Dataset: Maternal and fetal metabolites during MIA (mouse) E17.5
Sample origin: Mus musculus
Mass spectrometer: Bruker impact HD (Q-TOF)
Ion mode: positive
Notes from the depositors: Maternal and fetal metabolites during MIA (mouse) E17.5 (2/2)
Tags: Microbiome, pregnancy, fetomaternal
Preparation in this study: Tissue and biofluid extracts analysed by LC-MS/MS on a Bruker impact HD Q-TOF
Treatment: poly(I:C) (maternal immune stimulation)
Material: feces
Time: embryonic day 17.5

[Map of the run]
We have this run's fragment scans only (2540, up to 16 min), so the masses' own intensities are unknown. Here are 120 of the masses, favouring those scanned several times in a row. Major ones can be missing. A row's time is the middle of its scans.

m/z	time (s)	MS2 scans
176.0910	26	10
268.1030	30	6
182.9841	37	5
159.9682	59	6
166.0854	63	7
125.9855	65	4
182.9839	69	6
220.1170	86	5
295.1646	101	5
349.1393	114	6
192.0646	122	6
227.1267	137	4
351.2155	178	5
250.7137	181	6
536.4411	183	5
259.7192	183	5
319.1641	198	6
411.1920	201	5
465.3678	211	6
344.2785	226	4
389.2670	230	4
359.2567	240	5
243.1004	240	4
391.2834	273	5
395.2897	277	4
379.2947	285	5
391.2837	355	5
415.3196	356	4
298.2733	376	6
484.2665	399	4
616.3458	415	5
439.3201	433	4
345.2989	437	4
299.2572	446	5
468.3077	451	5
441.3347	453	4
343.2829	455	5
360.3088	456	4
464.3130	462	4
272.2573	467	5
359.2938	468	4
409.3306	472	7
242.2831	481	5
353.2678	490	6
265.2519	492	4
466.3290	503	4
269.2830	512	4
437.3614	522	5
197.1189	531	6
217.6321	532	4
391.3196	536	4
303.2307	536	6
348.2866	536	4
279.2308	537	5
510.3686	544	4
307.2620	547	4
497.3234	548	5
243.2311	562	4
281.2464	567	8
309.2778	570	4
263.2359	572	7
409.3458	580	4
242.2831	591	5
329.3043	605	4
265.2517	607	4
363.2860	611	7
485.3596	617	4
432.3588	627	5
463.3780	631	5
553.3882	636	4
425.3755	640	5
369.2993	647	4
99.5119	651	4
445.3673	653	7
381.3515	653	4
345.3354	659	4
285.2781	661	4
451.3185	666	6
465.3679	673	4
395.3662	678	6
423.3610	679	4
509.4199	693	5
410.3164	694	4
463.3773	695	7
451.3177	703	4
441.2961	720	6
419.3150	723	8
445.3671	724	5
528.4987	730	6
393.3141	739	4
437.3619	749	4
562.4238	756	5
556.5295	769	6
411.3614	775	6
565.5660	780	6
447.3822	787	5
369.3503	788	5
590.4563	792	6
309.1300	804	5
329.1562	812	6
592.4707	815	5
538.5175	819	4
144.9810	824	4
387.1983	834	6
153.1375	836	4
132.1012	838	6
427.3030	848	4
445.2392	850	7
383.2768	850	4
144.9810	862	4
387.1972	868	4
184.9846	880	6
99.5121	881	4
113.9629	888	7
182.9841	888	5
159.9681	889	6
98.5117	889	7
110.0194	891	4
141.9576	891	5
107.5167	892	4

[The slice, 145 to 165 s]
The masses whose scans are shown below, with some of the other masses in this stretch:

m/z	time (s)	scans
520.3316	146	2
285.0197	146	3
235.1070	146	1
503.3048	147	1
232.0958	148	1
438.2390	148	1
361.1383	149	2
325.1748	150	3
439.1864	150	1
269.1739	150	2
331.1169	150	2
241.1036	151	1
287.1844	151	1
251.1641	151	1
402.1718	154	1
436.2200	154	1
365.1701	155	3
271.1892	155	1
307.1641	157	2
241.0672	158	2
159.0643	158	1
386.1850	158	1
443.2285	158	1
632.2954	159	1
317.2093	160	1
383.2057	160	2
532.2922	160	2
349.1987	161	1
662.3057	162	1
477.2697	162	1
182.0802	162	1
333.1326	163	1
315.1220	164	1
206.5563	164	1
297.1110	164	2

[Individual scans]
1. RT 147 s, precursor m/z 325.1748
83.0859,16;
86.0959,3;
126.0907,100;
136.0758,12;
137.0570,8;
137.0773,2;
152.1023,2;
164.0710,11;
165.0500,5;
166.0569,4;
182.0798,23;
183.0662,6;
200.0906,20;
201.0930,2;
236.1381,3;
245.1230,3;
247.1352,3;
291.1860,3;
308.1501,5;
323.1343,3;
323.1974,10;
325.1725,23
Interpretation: Ion formula probably C16H25N2O5+.
Fragment ions: 325.1725 C16H25N2O5+ (precursor) | 200.0906 C9H14NO4+ | 182.0798 C9H12NO3+ | 165.0500 C4H9N2O5+ | 136.0758 C8H10NO+ | 126.0907 C7H12NO+ | 83.0859 C6H11+

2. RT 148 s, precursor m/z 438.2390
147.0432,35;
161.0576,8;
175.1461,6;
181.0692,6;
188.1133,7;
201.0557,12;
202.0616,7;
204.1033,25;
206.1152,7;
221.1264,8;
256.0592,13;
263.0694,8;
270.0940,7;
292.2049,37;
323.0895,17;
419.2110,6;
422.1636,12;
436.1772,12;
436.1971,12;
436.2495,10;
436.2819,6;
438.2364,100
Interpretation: [M+H]+ of C25H31N3O4; best candidate, uncertain: Dicoumaroyl Spermidine, O=C(C=Cc1ccc(O)cc1)NCCCCNCCCNC(=O)C=Cc1ccc(O)cc1.
Structure candidates for C25H31N3O4 [M+H]+, most likely first: Dicoumaroyl Spermidine, O=C(C=Cc1ccc(O)cc1)NCCCCNCCCNC(=O)C=Cc1ccc(O)cc1 (0.52) | not listed (0.48)
Fragment ions: 438.2364 C25H32N3O4+ (precursor) | 292.2049 C21H26N+ | 263.0694 C17H11O3+ | 256.0592 C14H10NO4+ | 221.1264 C12H17N2O2+ | 206.1152 C12H16NO2+ | 202.0616 C12H10O3+• | 175.1461 C13H19+ | 161.0576 C8H7N3O+• | 147.0432 C9H7O2+

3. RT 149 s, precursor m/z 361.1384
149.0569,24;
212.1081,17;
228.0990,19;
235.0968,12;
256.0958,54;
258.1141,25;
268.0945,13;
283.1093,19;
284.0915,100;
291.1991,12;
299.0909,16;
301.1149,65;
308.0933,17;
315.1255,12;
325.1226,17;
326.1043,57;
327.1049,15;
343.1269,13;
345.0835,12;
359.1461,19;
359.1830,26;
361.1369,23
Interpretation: Ion formula probably C18H21N2O6+.
Fragment ions: 361.1369 C18H21N2O6+ (precursor) | 343.1269 C18H19N2O5+ loss of H2O | 301.1149 C16H17N2O4+ loss of C2H4O2 | 299.0909 C17H15O5+ loss of CH6N2O | 284.0915 C16H14NO4+ loss of C2H7NO2 | 268.0945 C16H14NO3+ loss of C2H7NO3 | 256.0958 C15H14NO3+ | 235.0968 C16H13NO+• | 228.0990 C11H16O5+•

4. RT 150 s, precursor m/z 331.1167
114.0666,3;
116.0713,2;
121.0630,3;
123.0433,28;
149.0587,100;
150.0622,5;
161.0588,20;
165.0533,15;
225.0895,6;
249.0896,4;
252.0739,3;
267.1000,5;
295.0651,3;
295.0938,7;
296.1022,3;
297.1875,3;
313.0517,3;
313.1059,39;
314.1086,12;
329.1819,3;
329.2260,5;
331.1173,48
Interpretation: Likely formula C18H18O6 ([M+H]+, ion C18H19O6+). Likely class: Furanoid lignans.
Structure candidates for C18H18O6 [M+H]+, most likely first: 3,4-bis[(3,4-dihydroxyphenyl)methyl]oxolan-2-one, O=C1OCC(Cc2ccc(O)c(O)c2)C1Cc1ccc(O)c(O)c1 (0.13) | O=C1OCC(Cc2cc(O)cc(O)c2)C1Cc1cc(O)cc(O)c1 (in silico) (0.06) | not listed (0.81)
Fragment ions: 331.1173 C18H19O6+ (precursor) | 313.1059 C18H17O5+ loss of H2O | 295.0938 C18H15O4+ loss of 2 H2O | 267.1000 C17H15O3+ loss of CH2O2 + H2O | 249.0896 C17H13O2+ | 225.0895 C15H13O2+ | 165.0533 C9H9O3+ | 161.0588 C10H9O2+ | 149.0587 C9H9O2+ | 123.0433 C7H7O2+

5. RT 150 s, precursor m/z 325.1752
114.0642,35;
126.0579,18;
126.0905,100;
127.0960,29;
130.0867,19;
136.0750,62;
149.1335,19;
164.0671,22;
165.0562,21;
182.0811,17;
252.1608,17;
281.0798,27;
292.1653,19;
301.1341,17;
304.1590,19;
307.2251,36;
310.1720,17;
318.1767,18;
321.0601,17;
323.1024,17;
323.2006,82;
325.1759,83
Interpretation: Ion formula probably C16H25N2O5+. Another ion of the same compound would help confirm this.

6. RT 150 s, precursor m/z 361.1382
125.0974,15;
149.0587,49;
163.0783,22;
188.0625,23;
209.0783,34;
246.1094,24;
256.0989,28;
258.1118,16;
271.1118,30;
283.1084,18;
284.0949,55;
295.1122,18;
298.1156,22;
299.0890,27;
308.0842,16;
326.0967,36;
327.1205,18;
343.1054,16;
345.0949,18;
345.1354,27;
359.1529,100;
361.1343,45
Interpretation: Ion formula probably C18H21N2O6+. A better scan would help confirm this.

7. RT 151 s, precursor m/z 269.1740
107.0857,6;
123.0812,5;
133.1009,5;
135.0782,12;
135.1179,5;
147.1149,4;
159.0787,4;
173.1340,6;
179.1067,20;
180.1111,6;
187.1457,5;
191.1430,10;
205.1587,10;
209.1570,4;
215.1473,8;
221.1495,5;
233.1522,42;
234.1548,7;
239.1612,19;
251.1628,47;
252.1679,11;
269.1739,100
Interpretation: Likely formula C15H24O4 ([M+H]+, ion C15H25O4+).
Fragment ions: 269.1739 C15H25O4+ (precursor) | 251.1628 C15H23O3+ loss of H2O | 239.1612 C14H23O3+ loss of CH2O | 233.1522 C15H21O2+ loss of 2 H2O | 205.1587 C14H21O+ loss of CH2O2 + H2O | 191.1430 C13H19O+ loss of C2H6O3 | 179.1067 C11H15O2+ loss of C4H10O2 | 133.1009 C10H13+ | 107.0857 C8H11+

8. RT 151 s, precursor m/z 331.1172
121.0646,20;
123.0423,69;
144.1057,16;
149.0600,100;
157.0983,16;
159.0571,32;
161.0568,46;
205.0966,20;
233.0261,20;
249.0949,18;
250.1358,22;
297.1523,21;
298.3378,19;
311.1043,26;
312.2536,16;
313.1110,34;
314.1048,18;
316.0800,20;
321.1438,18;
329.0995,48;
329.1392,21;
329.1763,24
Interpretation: Small ions: 121.0646 C8H9O+.

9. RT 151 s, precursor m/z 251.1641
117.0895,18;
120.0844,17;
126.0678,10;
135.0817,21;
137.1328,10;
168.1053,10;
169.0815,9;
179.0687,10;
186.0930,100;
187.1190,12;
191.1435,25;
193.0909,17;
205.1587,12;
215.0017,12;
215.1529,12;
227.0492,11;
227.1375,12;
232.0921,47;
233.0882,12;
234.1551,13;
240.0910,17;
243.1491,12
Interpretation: Ion formula probably C15H23O3+. Much of the strong signal is not assigned to this ion.

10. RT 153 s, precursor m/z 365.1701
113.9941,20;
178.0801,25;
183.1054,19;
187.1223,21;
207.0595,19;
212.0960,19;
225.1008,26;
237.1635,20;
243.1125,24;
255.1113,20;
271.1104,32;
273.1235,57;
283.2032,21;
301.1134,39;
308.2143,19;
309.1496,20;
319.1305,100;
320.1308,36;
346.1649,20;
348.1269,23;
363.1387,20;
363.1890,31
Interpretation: Ion formula probably C18H25N2O6+.

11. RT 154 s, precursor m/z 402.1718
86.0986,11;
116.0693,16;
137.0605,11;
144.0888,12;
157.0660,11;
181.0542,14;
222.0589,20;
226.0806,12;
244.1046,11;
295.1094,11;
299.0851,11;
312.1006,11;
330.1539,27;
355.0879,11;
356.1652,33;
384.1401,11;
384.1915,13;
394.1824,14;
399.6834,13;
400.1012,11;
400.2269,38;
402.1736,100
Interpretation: Losses from the precursor: CH2O2 to 356.1652. Small ions: 116.0693 C5H10NO2+.

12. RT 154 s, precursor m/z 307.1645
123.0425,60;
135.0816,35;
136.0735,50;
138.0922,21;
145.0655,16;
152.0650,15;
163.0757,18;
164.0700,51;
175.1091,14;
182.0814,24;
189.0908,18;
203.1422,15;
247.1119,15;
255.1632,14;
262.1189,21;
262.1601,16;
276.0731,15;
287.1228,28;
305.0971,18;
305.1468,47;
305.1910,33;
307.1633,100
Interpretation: Ion formula probably C16H23N2O4+.

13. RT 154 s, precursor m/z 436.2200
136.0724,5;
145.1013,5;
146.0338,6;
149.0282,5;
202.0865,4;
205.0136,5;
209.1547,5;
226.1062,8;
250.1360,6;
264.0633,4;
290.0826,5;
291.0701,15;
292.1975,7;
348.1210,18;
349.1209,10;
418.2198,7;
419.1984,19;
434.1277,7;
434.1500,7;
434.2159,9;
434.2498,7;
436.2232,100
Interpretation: Ion formula probably C25H30N3O4+. A better scan would help confirm this.

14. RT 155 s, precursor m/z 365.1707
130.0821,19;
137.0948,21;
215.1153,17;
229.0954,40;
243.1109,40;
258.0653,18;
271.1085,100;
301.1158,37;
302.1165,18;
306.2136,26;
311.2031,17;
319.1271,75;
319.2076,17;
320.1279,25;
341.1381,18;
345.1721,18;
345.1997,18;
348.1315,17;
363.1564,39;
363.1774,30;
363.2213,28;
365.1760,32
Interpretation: Losses from the precursor: C2H6O to 319.1271.

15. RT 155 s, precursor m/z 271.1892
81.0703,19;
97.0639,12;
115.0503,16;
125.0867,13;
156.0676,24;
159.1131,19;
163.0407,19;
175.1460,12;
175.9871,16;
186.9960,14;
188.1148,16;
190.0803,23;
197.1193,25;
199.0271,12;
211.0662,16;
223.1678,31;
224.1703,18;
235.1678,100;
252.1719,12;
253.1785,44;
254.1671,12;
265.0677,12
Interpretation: Likely formula C15H26O4 ([M+H]+, ion C15H27O4+).

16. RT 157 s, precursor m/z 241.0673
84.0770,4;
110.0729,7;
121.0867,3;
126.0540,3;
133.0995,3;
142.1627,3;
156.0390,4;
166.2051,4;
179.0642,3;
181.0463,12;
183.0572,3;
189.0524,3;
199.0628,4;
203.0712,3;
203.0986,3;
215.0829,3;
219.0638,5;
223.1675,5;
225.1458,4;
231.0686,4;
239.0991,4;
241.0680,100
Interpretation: Ion formula probably C9H14NaO6+.

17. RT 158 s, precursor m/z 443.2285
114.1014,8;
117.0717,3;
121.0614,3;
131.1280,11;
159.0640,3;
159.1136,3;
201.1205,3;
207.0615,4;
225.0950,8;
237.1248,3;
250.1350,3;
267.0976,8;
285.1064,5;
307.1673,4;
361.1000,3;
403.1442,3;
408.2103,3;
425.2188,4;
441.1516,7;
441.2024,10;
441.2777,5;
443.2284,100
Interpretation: Losses from the precursor: H2O to 425.2188. Small ions: 131.1280 C5H15N4+, 114.1014 C5H12N3+.

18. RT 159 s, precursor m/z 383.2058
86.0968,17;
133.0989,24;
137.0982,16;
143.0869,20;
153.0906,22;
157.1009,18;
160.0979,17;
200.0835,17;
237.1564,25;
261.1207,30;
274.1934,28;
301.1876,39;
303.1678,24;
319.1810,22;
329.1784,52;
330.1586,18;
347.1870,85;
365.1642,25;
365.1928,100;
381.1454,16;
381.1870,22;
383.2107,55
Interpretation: Losses from the precursor: H2O to 365.1928. Small ions: 157.1009 C12H13+, 86.0968 C5H12N+. Possible markers: 86.0968 (leucine or isoleucine immonium).

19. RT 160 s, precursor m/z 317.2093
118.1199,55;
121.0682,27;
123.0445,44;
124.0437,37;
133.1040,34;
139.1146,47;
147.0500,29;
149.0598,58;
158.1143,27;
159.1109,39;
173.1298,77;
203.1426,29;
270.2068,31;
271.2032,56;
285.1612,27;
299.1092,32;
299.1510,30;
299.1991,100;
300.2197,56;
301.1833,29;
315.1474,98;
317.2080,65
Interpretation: Ion formula C20H29O3+; adduct and structure open. Much of the strong signal is not assigned to this ion.

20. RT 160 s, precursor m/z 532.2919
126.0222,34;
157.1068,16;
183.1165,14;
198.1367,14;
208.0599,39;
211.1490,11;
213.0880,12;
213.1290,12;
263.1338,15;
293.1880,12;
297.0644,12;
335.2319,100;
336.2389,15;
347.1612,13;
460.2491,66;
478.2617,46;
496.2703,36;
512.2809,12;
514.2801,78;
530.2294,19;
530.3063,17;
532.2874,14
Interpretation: Likely formula C26H45NO8S ([M+H]+, ion C26H46NO8S+). Likely class: Steroids and steroid derivatives.
Structure candidates for C26H45NO8S [M+H]+, most likely first: CC(CCC(=O)NCCS(=O)(=O)O)C1CCC2C3C(O)CC4C(O)C(O)CCC4(C)C3CC(O)C12C (0.19) | CCC12CCC(O)CC1C(O)C(O)C1C3CCC(C(C)CCC(=O)NCCS(=O)(=O)O)C3C(O)CC12 (0.04) | CC(CCC(=O)NCCS(=O)(=O)O)C1C(O)CC2C3C(O)CC4CC(O)CCC4(C)C3CC(O)C21C (in silico) (0.03) | not listed (0.74)
Fragment ions: 532.2874 C26H46NO8S+ (precursor) | 514.2801 C26H44NO7S+ loss of H2O | 496.2703 C26H42NO6S+ loss of 2 H2O | 478.2617 C26H40NO5S+ loss of 3 H2O | 460.2491 C26H38NO4S+ | 213.1290 C12H21OS+ | 211.1490 C13H23S+ | 208.0599 C10H10NO4+ | 183.1165 C14H15+ | 126.0222 C2H8NO3S+

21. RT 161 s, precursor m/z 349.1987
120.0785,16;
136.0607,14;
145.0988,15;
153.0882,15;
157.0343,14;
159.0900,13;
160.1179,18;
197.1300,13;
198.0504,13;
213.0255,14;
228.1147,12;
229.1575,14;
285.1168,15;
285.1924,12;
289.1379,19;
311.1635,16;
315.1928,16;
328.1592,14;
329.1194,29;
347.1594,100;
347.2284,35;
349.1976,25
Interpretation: Not annotated.

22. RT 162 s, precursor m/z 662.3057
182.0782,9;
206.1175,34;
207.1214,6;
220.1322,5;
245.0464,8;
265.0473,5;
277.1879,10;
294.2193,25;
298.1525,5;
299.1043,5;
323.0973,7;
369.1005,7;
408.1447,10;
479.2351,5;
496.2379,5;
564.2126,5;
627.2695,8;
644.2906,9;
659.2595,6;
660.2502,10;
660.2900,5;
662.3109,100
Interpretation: Losses from the precursor: H2O to 644.2906, H2O + NH3 to 627.2695.

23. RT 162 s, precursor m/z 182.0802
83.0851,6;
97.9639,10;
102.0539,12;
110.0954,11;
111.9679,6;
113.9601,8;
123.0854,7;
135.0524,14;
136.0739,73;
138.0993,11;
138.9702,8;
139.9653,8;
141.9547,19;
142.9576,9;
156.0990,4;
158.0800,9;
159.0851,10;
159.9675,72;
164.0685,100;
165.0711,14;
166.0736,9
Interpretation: Ion formula probably C9H12NO3+. Possibly formed in the source.

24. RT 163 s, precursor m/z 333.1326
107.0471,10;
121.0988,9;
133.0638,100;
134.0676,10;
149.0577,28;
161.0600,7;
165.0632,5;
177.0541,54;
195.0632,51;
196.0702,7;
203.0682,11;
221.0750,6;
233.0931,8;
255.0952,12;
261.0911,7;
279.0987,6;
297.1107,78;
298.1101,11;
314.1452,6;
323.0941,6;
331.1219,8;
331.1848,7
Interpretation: Likely formula C18H20O6 ([M+H]+, ion C18H21O6+).
Fragment ions: 297.1107 C18H17O4+ loss of 2 H2O | 279.0987 C18H15O3+ loss of 3 H2O | 261.0911 C18H13O2+ | 203.0682 C12H11O3+ | 195.0632 C10H11O4+ | 177.0541 C10H9O3+ | 133.0638 C9H9O+

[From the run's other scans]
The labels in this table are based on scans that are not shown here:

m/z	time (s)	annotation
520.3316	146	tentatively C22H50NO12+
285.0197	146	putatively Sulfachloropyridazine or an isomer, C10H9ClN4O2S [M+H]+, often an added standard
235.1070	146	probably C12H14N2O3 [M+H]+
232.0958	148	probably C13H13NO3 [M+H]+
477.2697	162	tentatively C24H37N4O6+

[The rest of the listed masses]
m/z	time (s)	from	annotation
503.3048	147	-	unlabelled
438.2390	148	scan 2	tentatively Dicoumaroyl Spermidine, C25H31N3O4 [M+H]+
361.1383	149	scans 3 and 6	tentatively C18H21N2O6+
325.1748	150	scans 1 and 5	tentatively C16H25N2O5+
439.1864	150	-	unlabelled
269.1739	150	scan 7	probably C15H24O4 [M+H]+
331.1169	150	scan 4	probably C18H18O6 [M+H]+
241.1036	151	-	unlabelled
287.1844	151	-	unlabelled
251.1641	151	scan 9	tentatively C15H23O3+ (the spectrum may be mixed)
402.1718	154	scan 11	unlabelled
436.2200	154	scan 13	tentatively C25H30N3O4+
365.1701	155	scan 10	tentatively C18H25N2O6+
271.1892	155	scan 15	probably C15H26O4 [M+H]+
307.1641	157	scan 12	tentatively C16H23N2O4+
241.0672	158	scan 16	tentatively C9H14NaO6+
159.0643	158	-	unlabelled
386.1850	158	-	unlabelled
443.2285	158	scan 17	unlabelled
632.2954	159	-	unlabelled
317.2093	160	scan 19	probably C20H29O3+ (the spectrum may be mixed)
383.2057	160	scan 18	unlabelled
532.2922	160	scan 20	probably C26H45NO8S [M+H]+
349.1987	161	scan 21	unlabelled
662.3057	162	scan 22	unlabelled
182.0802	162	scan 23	tentatively C9H12NO3+
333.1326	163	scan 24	probably C18H20O6 [M+H]+
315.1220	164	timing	probably [M+H-H2O]+ of the molecule that gives 333.1326 (C18H20O6)
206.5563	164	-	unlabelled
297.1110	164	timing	probably [M+H-2H2O]+ of the molecule that gives 333.1326 (C18H20O6)

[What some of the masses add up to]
- At 163 s, 3 masses probably come from one molecule, C18H20O6: 333.1326 [M+H]+, 315.1220 [M+H-H2O]+ and 297.1110 [M+H-2H2O]+.